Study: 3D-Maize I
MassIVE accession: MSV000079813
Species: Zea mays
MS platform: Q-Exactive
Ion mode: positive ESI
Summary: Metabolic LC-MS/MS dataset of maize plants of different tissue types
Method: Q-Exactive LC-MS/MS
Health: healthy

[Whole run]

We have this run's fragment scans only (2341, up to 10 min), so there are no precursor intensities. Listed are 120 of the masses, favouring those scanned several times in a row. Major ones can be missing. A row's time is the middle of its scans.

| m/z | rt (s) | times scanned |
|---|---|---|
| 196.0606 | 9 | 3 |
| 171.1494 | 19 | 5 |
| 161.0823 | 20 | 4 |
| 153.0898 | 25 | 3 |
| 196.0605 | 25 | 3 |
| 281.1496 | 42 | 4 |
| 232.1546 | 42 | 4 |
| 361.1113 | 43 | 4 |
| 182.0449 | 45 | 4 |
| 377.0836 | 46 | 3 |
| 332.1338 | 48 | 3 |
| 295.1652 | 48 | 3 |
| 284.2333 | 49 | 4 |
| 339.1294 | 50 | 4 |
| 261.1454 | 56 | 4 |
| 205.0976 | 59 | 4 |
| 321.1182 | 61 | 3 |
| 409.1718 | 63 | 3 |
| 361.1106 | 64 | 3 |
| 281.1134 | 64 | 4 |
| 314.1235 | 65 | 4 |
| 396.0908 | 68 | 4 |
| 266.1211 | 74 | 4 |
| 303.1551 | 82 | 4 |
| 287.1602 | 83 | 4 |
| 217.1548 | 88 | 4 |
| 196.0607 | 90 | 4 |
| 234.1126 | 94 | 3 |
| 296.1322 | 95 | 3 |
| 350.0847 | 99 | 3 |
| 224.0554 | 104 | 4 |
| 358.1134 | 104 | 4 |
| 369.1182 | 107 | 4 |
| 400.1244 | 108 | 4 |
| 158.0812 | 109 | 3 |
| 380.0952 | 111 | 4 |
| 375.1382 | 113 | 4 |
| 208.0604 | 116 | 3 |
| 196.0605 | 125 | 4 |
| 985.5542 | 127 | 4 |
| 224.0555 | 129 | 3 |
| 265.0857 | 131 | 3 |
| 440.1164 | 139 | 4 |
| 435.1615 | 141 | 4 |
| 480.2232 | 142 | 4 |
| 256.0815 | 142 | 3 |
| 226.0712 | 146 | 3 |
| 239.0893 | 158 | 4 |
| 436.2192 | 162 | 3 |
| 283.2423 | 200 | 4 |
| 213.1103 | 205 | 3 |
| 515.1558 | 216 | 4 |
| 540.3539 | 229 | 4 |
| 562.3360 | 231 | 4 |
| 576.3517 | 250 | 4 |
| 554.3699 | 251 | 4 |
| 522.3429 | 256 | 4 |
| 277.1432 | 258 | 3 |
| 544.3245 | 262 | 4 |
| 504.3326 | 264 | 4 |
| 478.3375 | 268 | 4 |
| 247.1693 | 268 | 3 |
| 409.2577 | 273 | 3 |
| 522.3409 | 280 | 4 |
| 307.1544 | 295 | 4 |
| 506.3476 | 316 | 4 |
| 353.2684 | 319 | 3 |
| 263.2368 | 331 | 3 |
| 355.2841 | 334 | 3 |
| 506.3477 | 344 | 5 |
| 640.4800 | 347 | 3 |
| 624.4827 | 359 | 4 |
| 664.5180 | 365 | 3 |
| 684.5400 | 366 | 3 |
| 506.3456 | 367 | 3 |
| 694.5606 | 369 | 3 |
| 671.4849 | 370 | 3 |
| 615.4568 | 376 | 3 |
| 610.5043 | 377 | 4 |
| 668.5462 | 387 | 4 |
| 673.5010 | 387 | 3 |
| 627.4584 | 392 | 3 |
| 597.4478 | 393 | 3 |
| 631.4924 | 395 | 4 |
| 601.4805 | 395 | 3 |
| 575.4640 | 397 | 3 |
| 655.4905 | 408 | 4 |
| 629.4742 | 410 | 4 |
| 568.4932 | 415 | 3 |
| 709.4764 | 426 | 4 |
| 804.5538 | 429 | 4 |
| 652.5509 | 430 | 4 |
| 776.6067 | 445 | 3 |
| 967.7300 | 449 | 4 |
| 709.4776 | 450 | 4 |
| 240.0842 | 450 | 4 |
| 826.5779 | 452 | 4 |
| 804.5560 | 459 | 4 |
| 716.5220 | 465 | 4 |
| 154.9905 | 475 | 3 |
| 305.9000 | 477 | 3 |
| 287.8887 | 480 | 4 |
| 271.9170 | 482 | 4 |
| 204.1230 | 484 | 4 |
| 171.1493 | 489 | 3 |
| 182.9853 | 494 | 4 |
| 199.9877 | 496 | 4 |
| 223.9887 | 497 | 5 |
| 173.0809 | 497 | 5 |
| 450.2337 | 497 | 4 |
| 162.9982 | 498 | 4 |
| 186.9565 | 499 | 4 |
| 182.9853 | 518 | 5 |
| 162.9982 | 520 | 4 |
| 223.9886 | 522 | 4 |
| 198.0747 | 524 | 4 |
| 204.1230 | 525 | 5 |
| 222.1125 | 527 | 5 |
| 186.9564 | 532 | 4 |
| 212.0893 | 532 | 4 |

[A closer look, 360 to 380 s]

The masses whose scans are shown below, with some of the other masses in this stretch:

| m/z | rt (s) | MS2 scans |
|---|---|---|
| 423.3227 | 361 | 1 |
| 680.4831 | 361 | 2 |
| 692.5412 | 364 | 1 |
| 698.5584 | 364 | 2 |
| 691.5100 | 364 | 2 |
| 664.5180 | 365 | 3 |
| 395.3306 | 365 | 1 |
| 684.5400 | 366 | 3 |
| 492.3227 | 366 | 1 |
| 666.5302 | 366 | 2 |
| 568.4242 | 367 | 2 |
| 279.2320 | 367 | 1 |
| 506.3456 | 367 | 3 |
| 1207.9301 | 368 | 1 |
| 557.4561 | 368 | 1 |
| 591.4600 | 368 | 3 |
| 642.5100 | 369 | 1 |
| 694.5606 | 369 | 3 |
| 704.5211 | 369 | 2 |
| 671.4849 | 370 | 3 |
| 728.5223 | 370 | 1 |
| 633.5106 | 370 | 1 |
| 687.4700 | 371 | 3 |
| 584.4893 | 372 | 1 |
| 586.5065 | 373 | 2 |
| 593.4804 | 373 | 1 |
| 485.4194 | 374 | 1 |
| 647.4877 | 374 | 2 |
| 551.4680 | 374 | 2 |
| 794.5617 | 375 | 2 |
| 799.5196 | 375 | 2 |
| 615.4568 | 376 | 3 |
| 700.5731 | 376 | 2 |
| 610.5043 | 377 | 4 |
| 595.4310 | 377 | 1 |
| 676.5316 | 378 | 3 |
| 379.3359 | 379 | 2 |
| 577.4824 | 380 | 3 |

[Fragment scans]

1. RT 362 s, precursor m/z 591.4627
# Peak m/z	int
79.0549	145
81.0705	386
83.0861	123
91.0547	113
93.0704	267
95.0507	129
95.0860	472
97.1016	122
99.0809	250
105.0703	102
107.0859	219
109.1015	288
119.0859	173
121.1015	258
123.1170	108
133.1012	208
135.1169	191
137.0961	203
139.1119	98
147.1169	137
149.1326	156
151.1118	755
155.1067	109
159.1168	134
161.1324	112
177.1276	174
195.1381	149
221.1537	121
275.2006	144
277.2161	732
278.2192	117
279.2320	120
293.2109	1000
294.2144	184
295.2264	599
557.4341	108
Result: Ion formula probably C36H63O6+. Confidence 0.56.
Peak assignments:
- m/z 79.0549 C6H7+
- m/z 81.0705 C6H9+
- m/z 83.0861 C6H11+
- m/z 91.0547 C7H7+
- m/z 93.0704 C7H9+
- m/z 95.0860 C7H11+
- m/z 97.1016 C7H13+
- m/z 99.0809 C6H11O+
- m/z 105.0703 C8H9+
- m/z 107.0859 C8H11+
- m/z 109.1015 C8H13+
- m/z 119.0859 C9H11+
- m/z 133.1012 C10H13+
- m/z 135.1169 C10H15+
- m/z 137.0961 C9H13O+
- m/z 139.1119 C9H15O+
- m/z 147.1169 C11H15+
- m/z 149.1326 C11H17+
- m/z 151.1118 C10H15O+
- m/z 155.1067 C9H15O2+
- m/z 159.1168 C12H15+
- m/z 161.1324 C12H17+
- m/z 177.1276 C12H17O+
- m/z 195.1381 C12H19O2+
- m/z 221.1537 C14H21O2+
- m/z 275.2006 C18H27O2+
- m/z 277.2161 C18H29O2+
- m/z 279.2320 C18H31O2+
- m/z 293.2109 C18H29O3+
- m/z 295.2264 C18H31O3+
Structure candidates for C36H62O6 [M+H]+, most likely first:
- CCCCCC1OC1CC=CCCCCCCCC(=O)OOC(=O)CCCCCCCC=CCC1OC1CCCCC (in silico): 0.06
- CCCCC=CCCC=CCCCCCCCC(=O)OOOOC(=O)CCCCCCCC=CCCC=CCCCC: 0.05
- other: 0.89

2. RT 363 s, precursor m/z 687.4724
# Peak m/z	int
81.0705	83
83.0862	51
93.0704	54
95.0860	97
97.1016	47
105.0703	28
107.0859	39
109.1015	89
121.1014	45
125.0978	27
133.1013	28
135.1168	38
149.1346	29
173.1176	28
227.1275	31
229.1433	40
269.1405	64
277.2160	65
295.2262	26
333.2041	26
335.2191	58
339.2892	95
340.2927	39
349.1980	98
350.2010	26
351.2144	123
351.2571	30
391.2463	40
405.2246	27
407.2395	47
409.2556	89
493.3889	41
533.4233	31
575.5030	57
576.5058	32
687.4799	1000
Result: Low-mass fragments fit 173.1176 C9H17O3+, 135.1168 C10H15+, 133.1013 C10H13+, 109.1015 C8H13+, 107.0859 C8H11+, 105.0703 C8H9+, 97.1016 C7H13+, 95.0860 C7H11+, 93.0704 C7H9+, 83.0862 C6H11+, 81.0705 C6H9+. No confident formula. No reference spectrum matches.

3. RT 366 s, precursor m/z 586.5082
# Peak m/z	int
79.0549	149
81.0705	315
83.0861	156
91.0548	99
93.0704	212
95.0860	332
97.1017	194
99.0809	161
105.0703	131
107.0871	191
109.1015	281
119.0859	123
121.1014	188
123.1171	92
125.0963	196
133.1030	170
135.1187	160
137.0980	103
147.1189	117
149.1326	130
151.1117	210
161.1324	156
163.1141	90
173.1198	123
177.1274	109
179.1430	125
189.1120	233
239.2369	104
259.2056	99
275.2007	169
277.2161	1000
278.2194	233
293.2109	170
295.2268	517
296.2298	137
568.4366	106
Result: Low-mass fragments fit 161.1324 C12H17+, 149.1326 C11H17+, 125.0963 C8H13O+, 119.0859 C9H11+, 109.1015 C8H13+, 105.0703 C8H9+, 99.0809 C6H11O+, 97.1017 C7H13+, 95.0860 C7H11+, 93.0704 C7H9+, 91.0548 C7H7+, 83.0861 C6H11+, 81.0705 C6H9+, 79.0549 C6H7+. No confident formula. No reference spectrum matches.

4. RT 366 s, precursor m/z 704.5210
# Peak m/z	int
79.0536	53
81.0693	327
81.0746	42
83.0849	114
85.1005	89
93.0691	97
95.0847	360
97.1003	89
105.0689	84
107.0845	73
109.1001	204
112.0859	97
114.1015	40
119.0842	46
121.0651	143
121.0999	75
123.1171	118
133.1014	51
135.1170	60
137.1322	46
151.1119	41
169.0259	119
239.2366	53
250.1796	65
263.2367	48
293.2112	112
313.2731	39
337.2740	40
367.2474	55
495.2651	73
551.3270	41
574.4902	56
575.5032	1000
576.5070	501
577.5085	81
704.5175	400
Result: Likely formula C38H71O8P ([M+NH4]+, ion C38H75NO8P+). Confidence 0.88. Likely class: Glycerophospholipids. A better scan would help confirm this.
Peak assignments:
- m/z 79.0536 C6H7+
- m/z 81.0693 C6H9+
- m/z 83.0849 C6H11+
- m/z 85.1005 C6H13+
- m/z 93.0691 C7H9+
- m/z 121.0651 C8H9O+
- m/z 133.1014 C10H13+
- m/z 135.1170 C10H15+
- m/z 137.1322 C10H17+
- m/z 151.1119 C10H15O+
- m/z 169.0259 C4H10O5P+
- m/z 239.2366 C16H31O+
- m/z 263.2367 C18H31O+
- m/z 293.2112 C18H29O3+
- m/z 367.2474 C21H35O5+
- m/z 575.5032 C37H67O4+
- m/z 704.5175 precursor
Structure candidates for C38H71O8P [M+NH4]+, most likely first:
- CCCCCC=CCC=CCCCCCCCC(=O)OC(COC(=O)CCCCCCCCCCCCCCC)COP(=O)(O)OC: 0.27
- CCCCC=CCC=CCCCCCCCC(=O)OC(COC(=O)CCCCCCCCCCCCCCCC)COP(=O)(O)OC: 0.04
- other: 0.69

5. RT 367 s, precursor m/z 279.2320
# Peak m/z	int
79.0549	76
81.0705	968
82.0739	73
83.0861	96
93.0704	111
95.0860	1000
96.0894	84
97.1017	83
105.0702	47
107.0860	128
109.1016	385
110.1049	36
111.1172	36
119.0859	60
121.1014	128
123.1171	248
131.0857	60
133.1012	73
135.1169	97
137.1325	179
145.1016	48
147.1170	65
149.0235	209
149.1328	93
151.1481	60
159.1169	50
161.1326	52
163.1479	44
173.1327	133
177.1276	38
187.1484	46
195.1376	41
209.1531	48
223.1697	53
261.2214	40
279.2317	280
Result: [M+H]+ of FA 18:3, C18H30O2; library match, given at the level the spectrum supports.
Peak assignments:
- m/z 79.0549 C6H7+
- m/z 81.0705 C6H9+
- m/z 83.0861 C6H11+
- m/z 93.0704 C7H9+
- m/z 95.0860 C7H11+
- m/z 97.1017 C7H13+
- m/z 105.0702 C8H9+
- m/z 107.0860 C8H11+
- m/z 109.1016 C8H13+
- m/z 119.0859 C9H11+
- m/z 131.0857 C10H11+
- m/z 133.1012 C10H13+
- m/z 135.1169 C10H15+
- m/z 137.1325 C10H17+
- m/z 145.1016 C11H13+
- m/z 147.1170 C11H15+
- m/z 149.1328 C11H17+
- m/z 151.1481 C11H19+
- m/z 161.1326 C12H17+
- m/z 163.1479 C12H19+
- m/z 177.1276 C12H17O+
- m/z 195.1376 C12H19O2+ (loss of C6H12)
- m/z 223.1697 C14H23O2+ (loss of C4H8)
- m/z 261.2214 C18H29O+ (loss of H2O)
- m/z 279.2317 precursor

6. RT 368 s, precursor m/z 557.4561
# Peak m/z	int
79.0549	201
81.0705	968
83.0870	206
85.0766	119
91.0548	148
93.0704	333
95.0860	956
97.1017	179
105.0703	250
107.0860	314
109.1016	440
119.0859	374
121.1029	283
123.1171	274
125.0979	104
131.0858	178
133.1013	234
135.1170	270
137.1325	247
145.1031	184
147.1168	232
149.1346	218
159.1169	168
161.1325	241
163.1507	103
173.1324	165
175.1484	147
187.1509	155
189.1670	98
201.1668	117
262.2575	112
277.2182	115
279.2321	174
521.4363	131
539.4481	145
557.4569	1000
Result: Comes out with scan 5, and the two masses fit one molecule, C18H30O2, as [M+H]+ there and [2M+H]+ here. That would make the ion C36H61O4+.
Peak assignments:
- m/z 79.0549 C6H7+
- m/z 81.0705 C6H9+
- m/z 91.0548 C7H7+
- m/z 93.0704 C7H9+
- m/z 95.0860 C7H11+
- m/z 97.1017 C7H13+
- m/z 105.0703 C8H9+
- m/z 107.0860 C8H11+
- m/z 109.1016 C8H13+
- m/z 119.0859 C9H11+
- m/z 131.0858 C10H11+
- m/z 133.1013 C10H13+
- m/z 135.1170 C10H15+
- m/z 137.1325 C10H17+
- m/z 147.1168 C11H15+
- m/z 159.1169 C12H15+
- m/z 161.1325 C12H17+
- m/z 173.1324 C13H17+
- m/z 175.1484 C13H19+
- m/z 279.2321 C18H31O2+
- m/z 521.4363 C36H57O2+ (loss of 2 H2O)
- m/z 539.4481 C36H59O3+ (loss of H2O)
- m/z 557.4569 precursor

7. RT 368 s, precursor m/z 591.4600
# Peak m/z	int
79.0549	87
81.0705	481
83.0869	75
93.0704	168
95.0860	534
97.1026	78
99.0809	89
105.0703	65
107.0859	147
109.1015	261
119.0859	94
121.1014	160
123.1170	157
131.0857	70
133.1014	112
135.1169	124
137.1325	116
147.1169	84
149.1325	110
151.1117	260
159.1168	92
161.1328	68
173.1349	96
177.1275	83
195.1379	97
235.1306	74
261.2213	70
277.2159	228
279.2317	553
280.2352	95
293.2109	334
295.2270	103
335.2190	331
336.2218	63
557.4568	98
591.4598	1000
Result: Ion formula probably C34H64NaO6+. Confidence 0.56.
Peak assignments:
- m/z 79.0549 C6H7+
- m/z 81.0705 C6H9+
- m/z 93.0704 C7H9+
- m/z 95.0860 C7H11+
- m/z 99.0809 C6H11O+
- m/z 105.0703 C8H9+
- m/z 107.0859 C8H11+
- m/z 109.1015 C8H13+
- m/z 119.0859 C9H11+
- m/z 131.0857 C10H11+
- m/z 133.1014 C10H13+
- m/z 135.1169 C10H15+
- m/z 137.1325 C10H17+
- m/z 147.1169 C11H15+
- m/z 149.1325 C11H17+
- m/z 151.1117 C10H15O+
- m/z 159.1168 C12H15+
- m/z 161.1328 C12H17+
- m/z 177.1275 C12H17O+
- m/z 195.1379 C12H19O2+
- m/z 235.1306 C12H20NaO3+
- m/z 261.2213 C18H29O+
- m/z 277.2159 C18H29O2+
- m/z 279.2317 C18H31O2+
- m/z 293.2109 C18H29O3+
- m/z 295.2270 C18H31O3+
- m/z 335.2190 C18H32NaO4+
- m/z 591.4598 precursor

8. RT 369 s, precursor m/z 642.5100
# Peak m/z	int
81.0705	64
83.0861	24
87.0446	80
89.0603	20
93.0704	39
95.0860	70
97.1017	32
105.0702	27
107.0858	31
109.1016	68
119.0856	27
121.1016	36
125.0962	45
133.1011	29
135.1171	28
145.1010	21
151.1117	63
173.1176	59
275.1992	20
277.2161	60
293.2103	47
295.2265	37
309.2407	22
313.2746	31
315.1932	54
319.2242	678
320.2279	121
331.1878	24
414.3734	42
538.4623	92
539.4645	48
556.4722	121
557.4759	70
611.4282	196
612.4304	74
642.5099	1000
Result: Low-mass fragments fit 173.1176 C9H17O3+, 125.0962 C8H13O+, 109.1016 C8H13+, 95.0860 C7H11+, 93.0704 C7H9+, 87.0446 C4H7O2+, 81.0705 C6H9+. No confident formula. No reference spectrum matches.

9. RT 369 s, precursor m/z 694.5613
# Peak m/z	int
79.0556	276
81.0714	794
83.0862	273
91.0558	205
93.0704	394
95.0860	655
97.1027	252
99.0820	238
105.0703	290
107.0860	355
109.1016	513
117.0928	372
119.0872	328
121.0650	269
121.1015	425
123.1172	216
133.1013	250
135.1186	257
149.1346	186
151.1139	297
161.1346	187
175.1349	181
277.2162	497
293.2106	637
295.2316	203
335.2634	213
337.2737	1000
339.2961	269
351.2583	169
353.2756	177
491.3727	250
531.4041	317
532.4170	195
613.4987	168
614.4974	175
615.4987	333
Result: Ion formula probably C41H76NO7+. Confidence 0.58.
Peak assignments:
- m/z 83.0862 C6H11+
- m/z 93.0704 C7H9+
- m/z 95.0860 C7H11+
- m/z 105.0703 C8H9+
- m/z 107.0860 C8H11+
- m/z 109.1016 C8H13+
- m/z 121.0650 C8H9O+
- m/z 133.1013 C10H13+
- m/z 277.2162 C18H29O2+
- m/z 293.2106 C18H29O3+
- m/z 337.2737 C21H37O3+
- m/z 491.3727 C30H51O5+
- m/z 615.4987 C39H67O5+

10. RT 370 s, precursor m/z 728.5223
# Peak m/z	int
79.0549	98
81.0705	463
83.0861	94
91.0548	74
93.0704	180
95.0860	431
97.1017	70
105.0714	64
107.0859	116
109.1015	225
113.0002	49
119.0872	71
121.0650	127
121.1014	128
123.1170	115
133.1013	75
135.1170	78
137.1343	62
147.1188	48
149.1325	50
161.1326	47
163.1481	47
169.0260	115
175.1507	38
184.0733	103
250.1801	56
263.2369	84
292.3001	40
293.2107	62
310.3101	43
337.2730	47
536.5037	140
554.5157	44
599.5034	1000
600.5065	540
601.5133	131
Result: [M+NH4]+ of C40H71O8P; probably CCCCCC=CCC=CCCCCCCCC(=O)OCC(COP(=O)(O)OC)OC(=O)CCCCCCCC=CCC=CCCCCC or a near isomer. Confidence 0.72.
Peak assignments:
- m/z 79.0549 C6H7+
- m/z 81.0705 C6H9+
- m/z 83.0861 C6H11+
- m/z 91.0548 C7H7+
- m/z 93.0704 C7H9+
- m/z 95.0860 C7H11+
- m/z 97.1017 C7H13+
- m/z 107.0859 C8H11+
- m/z 109.1015 C8H13+
- m/z 113.0002 CH6O4P+
- m/z 121.0650 C8H9O+
- m/z 133.1013 C10H13+
- m/z 135.1170 C10H15+
- m/z 149.1325 C11H17+
- m/z 161.1326 C12H17+
- m/z 163.1481 C12H19+
- m/z 169.0260 C4H10O5P+
- m/z 184.0733 C5H15NO4P+
- m/z 250.1801 C15H24NO2+
- m/z 263.2369 C18H31O+
- m/z 292.3001 C20H38N+
- m/z 293.2107 C18H29O3+
- m/z 310.3101 C20H40NO+
- m/z 536.5037 C34H66NO3+
- m/z 554.5157 C34H68NO4+
- m/z 599.5034 C39H67O4+

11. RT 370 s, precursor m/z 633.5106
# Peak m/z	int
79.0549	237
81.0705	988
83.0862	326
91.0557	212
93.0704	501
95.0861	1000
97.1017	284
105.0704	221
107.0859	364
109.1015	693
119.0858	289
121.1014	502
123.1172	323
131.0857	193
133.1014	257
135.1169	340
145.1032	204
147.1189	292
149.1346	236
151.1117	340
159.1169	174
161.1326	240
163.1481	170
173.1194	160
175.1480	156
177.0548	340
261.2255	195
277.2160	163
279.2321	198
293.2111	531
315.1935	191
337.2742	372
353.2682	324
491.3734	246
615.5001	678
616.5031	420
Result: Ion formula probably C39H69O6+.
Peak assignments:
- m/z 79.0549 C6H7+
- m/z 81.0705 C6H9+
- m/z 83.0862 C6H11+
- m/z 93.0704 C7H9+
- m/z 95.0861 C7H11+
- m/z 97.1017 C7H13+
- m/z 105.0704 C8H9+
- m/z 107.0859 C8H11+
- m/z 109.1015 C8H13+
- m/z 119.0858 C9H11+
- m/z 131.0857 C10H11+
- m/z 133.1014 C10H13+
- m/z 135.1169 C10H15+
- m/z 151.1117 C10H15O+
- m/z 159.1169 C12H15+
- m/z 161.1326 C12H17+
- m/z 163.1481 C12H19+
- m/z 175.1480 C13H19+
- m/z 177.0548 C10H9O3+
- m/z 277.2160 C18H29O2+
- m/z 279.2321 C18H31O2+
- m/z 293.2111 C18H29O3+
- m/z 337.2742 C21H37O3+
- m/z 353.2682 C21H37O4+
- m/z 491.3734 C30H51O5+
- m/z 615.5001 C39H67O5+ (loss of H2O)

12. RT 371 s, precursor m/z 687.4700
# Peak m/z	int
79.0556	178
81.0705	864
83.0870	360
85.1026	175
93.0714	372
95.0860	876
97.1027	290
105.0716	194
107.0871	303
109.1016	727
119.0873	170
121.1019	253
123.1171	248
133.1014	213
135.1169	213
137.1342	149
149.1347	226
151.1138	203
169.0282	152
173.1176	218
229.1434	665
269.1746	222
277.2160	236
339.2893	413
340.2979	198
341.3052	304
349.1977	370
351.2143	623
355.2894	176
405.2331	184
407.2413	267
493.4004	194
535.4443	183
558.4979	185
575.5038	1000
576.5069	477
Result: Low-mass fragments fit 173.1176 C9H17O3+, 135.1169 C10H15+, 133.1014 C10H13+, 109.1016 C8H13+, 95.0860 C7H11+, 81.0705 C6H9+. No confident formula. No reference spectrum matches.

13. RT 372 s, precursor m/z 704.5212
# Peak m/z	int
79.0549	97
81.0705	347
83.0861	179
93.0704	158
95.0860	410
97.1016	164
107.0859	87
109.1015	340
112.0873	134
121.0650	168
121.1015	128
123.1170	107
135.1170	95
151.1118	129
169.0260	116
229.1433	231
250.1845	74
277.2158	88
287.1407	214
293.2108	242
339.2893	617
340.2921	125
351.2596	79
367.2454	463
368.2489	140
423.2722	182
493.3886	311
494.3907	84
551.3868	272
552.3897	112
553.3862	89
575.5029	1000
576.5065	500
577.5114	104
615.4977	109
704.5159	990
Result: Low-mass fragments fit 135.1170 C10H15+, 121.0650 C8H9O+, 112.0873 C5H10N3+, 109.1015 C8H13+, 107.0859 C8H11+, 97.1016 C7H13+, 95.0860 C7H11+, 93.0704 C7H9+, 83.0861 C6H11+, 81.0705 C6H9+, 79.0549 C6H7+. No confident formula. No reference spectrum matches.

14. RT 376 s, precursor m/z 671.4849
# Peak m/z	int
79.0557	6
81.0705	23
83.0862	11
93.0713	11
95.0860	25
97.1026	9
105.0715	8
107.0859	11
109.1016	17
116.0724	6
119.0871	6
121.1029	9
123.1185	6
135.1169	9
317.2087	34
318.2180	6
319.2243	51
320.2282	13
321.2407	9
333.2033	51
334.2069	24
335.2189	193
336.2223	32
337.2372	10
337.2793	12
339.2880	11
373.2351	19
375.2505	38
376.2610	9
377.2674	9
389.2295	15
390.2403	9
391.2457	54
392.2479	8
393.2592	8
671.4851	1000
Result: Ion formula probably C39H68NaO7+. Confidence 0.51.
Peak assignments:
- m/z 81.0705 C6H9+
- m/z 83.0862 C6H11+
- m/z 95.0860 C7H11+
- m/z 107.0859 C8H11+
- m/z 109.1016 C8H13+
- m/z 135.1169 C10H15+
- m/z 317.2087 C18H30NaO3+
- m/z 319.2243 C18H32NaO3+
- m/z 321.2407 C18H34NaO3+
- m/z 333.2033 C18H30NaO4+
- m/z 335.2189 C18H32NaO4+
- m/z 339.2880 C19H40NaO3+
- m/z 373.2351 C21H34NaO4+
- m/z 375.2505 C21H36NaO4+
- m/z 377.2674 C21H38NaO4+
- m/z 389.2295 C21H34NaO5+
- m/z 391.2457 C21H36NaO5+
- m/z 671.4851 precursor

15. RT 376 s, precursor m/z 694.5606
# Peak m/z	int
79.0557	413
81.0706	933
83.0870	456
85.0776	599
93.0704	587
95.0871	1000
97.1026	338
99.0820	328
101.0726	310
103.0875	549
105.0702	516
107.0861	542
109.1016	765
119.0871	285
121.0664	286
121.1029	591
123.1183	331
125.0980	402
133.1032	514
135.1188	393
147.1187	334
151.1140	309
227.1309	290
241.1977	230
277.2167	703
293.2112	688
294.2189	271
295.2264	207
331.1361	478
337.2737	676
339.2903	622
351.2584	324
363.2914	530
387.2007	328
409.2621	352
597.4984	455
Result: Low-mass fragments fit 109.1016 C8H13+, 107.0861 C8H11+, 105.0702 C8H9+, 103.0875 C4H11N2O+, 93.0704 C7H9+, 81.0706 C6H9+. No confident formula. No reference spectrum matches.

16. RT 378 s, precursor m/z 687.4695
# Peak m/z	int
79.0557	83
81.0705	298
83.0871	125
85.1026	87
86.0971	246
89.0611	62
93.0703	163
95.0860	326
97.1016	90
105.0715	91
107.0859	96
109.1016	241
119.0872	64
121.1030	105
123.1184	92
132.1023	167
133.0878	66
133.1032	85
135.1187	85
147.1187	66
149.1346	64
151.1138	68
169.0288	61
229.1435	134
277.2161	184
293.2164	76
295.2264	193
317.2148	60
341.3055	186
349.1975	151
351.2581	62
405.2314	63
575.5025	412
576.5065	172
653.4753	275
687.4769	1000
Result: Low-mass fragments fit 132.1023 C6H14NO2+, 109.1016 C8H13+, 107.0859 C8H11+, 97.1016 C7H13+, 95.0860 C7H11+, 93.0703 C7H9+, 86.0971 C5H12N+, 81.0705 C6H9+. No confident formula. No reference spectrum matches.

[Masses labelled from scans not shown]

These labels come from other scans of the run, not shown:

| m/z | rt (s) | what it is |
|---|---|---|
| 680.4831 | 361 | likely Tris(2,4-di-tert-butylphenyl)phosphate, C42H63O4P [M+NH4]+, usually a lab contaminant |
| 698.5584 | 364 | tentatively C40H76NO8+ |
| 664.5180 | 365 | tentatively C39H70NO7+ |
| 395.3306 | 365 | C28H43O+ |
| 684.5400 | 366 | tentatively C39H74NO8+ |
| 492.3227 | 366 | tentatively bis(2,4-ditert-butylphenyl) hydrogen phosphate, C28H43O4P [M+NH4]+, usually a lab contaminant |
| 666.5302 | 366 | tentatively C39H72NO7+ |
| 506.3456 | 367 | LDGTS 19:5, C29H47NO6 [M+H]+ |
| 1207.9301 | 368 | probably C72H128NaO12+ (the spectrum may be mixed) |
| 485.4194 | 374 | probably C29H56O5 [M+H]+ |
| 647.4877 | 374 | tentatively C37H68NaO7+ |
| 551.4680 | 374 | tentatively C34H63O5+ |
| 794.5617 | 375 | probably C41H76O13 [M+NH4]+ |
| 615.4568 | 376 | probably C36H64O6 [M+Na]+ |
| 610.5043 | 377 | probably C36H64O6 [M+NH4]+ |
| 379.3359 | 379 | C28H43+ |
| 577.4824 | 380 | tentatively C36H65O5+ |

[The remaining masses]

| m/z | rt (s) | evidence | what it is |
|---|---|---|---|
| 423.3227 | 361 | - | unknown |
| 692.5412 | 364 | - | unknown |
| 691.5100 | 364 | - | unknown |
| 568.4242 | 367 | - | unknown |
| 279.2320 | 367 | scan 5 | putatively FA 18:3, C18H30O2 [M+H]+ |
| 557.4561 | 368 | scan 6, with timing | probably [2M+H]+ of the molecule that gives 279.2320 (putatively FA 18:3) |
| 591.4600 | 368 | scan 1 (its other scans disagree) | tentatively C36H63O6+ |
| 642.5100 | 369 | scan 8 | unknown |
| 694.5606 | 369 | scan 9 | tentatively C41H76NO7+ |
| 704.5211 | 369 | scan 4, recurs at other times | probably C38H71O8P [M+NH4]+ (perhaps background, or a peak's tail) |
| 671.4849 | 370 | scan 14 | tentatively C39H68NaO7+ |
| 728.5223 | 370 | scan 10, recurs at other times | likely CCCCCC=CCC=CCCCCCCCC(=O)OCC(COP(=O)(O)OC)OC(=O)CCCCCCCC=CCC=CCCCCC or an isomer, C40H71O8P [M+NH4]+ (perhaps background, or a peak's tail) |
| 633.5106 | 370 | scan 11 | tentatively C39H69O6+ |
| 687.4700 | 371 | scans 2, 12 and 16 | unknown |
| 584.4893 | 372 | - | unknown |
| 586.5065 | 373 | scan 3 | unknown |
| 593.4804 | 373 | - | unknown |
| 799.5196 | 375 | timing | probably [M+Na]+ of the molecule that gives 794.5617 (C41H76O13) |
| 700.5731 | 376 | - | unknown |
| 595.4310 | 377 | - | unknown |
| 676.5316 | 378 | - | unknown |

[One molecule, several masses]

- At 367 s, 2 masses probably come from one molecule, putatively FA 18:3 (C18H30O2): 279.2320 [M+H]+ and 557.4561 [2M+H]+.
- At 375 s, 2 masses probably come from one molecule, C41H76O13: 794.5617 [M+NH4]+ and 799.5196 [M+Na]+.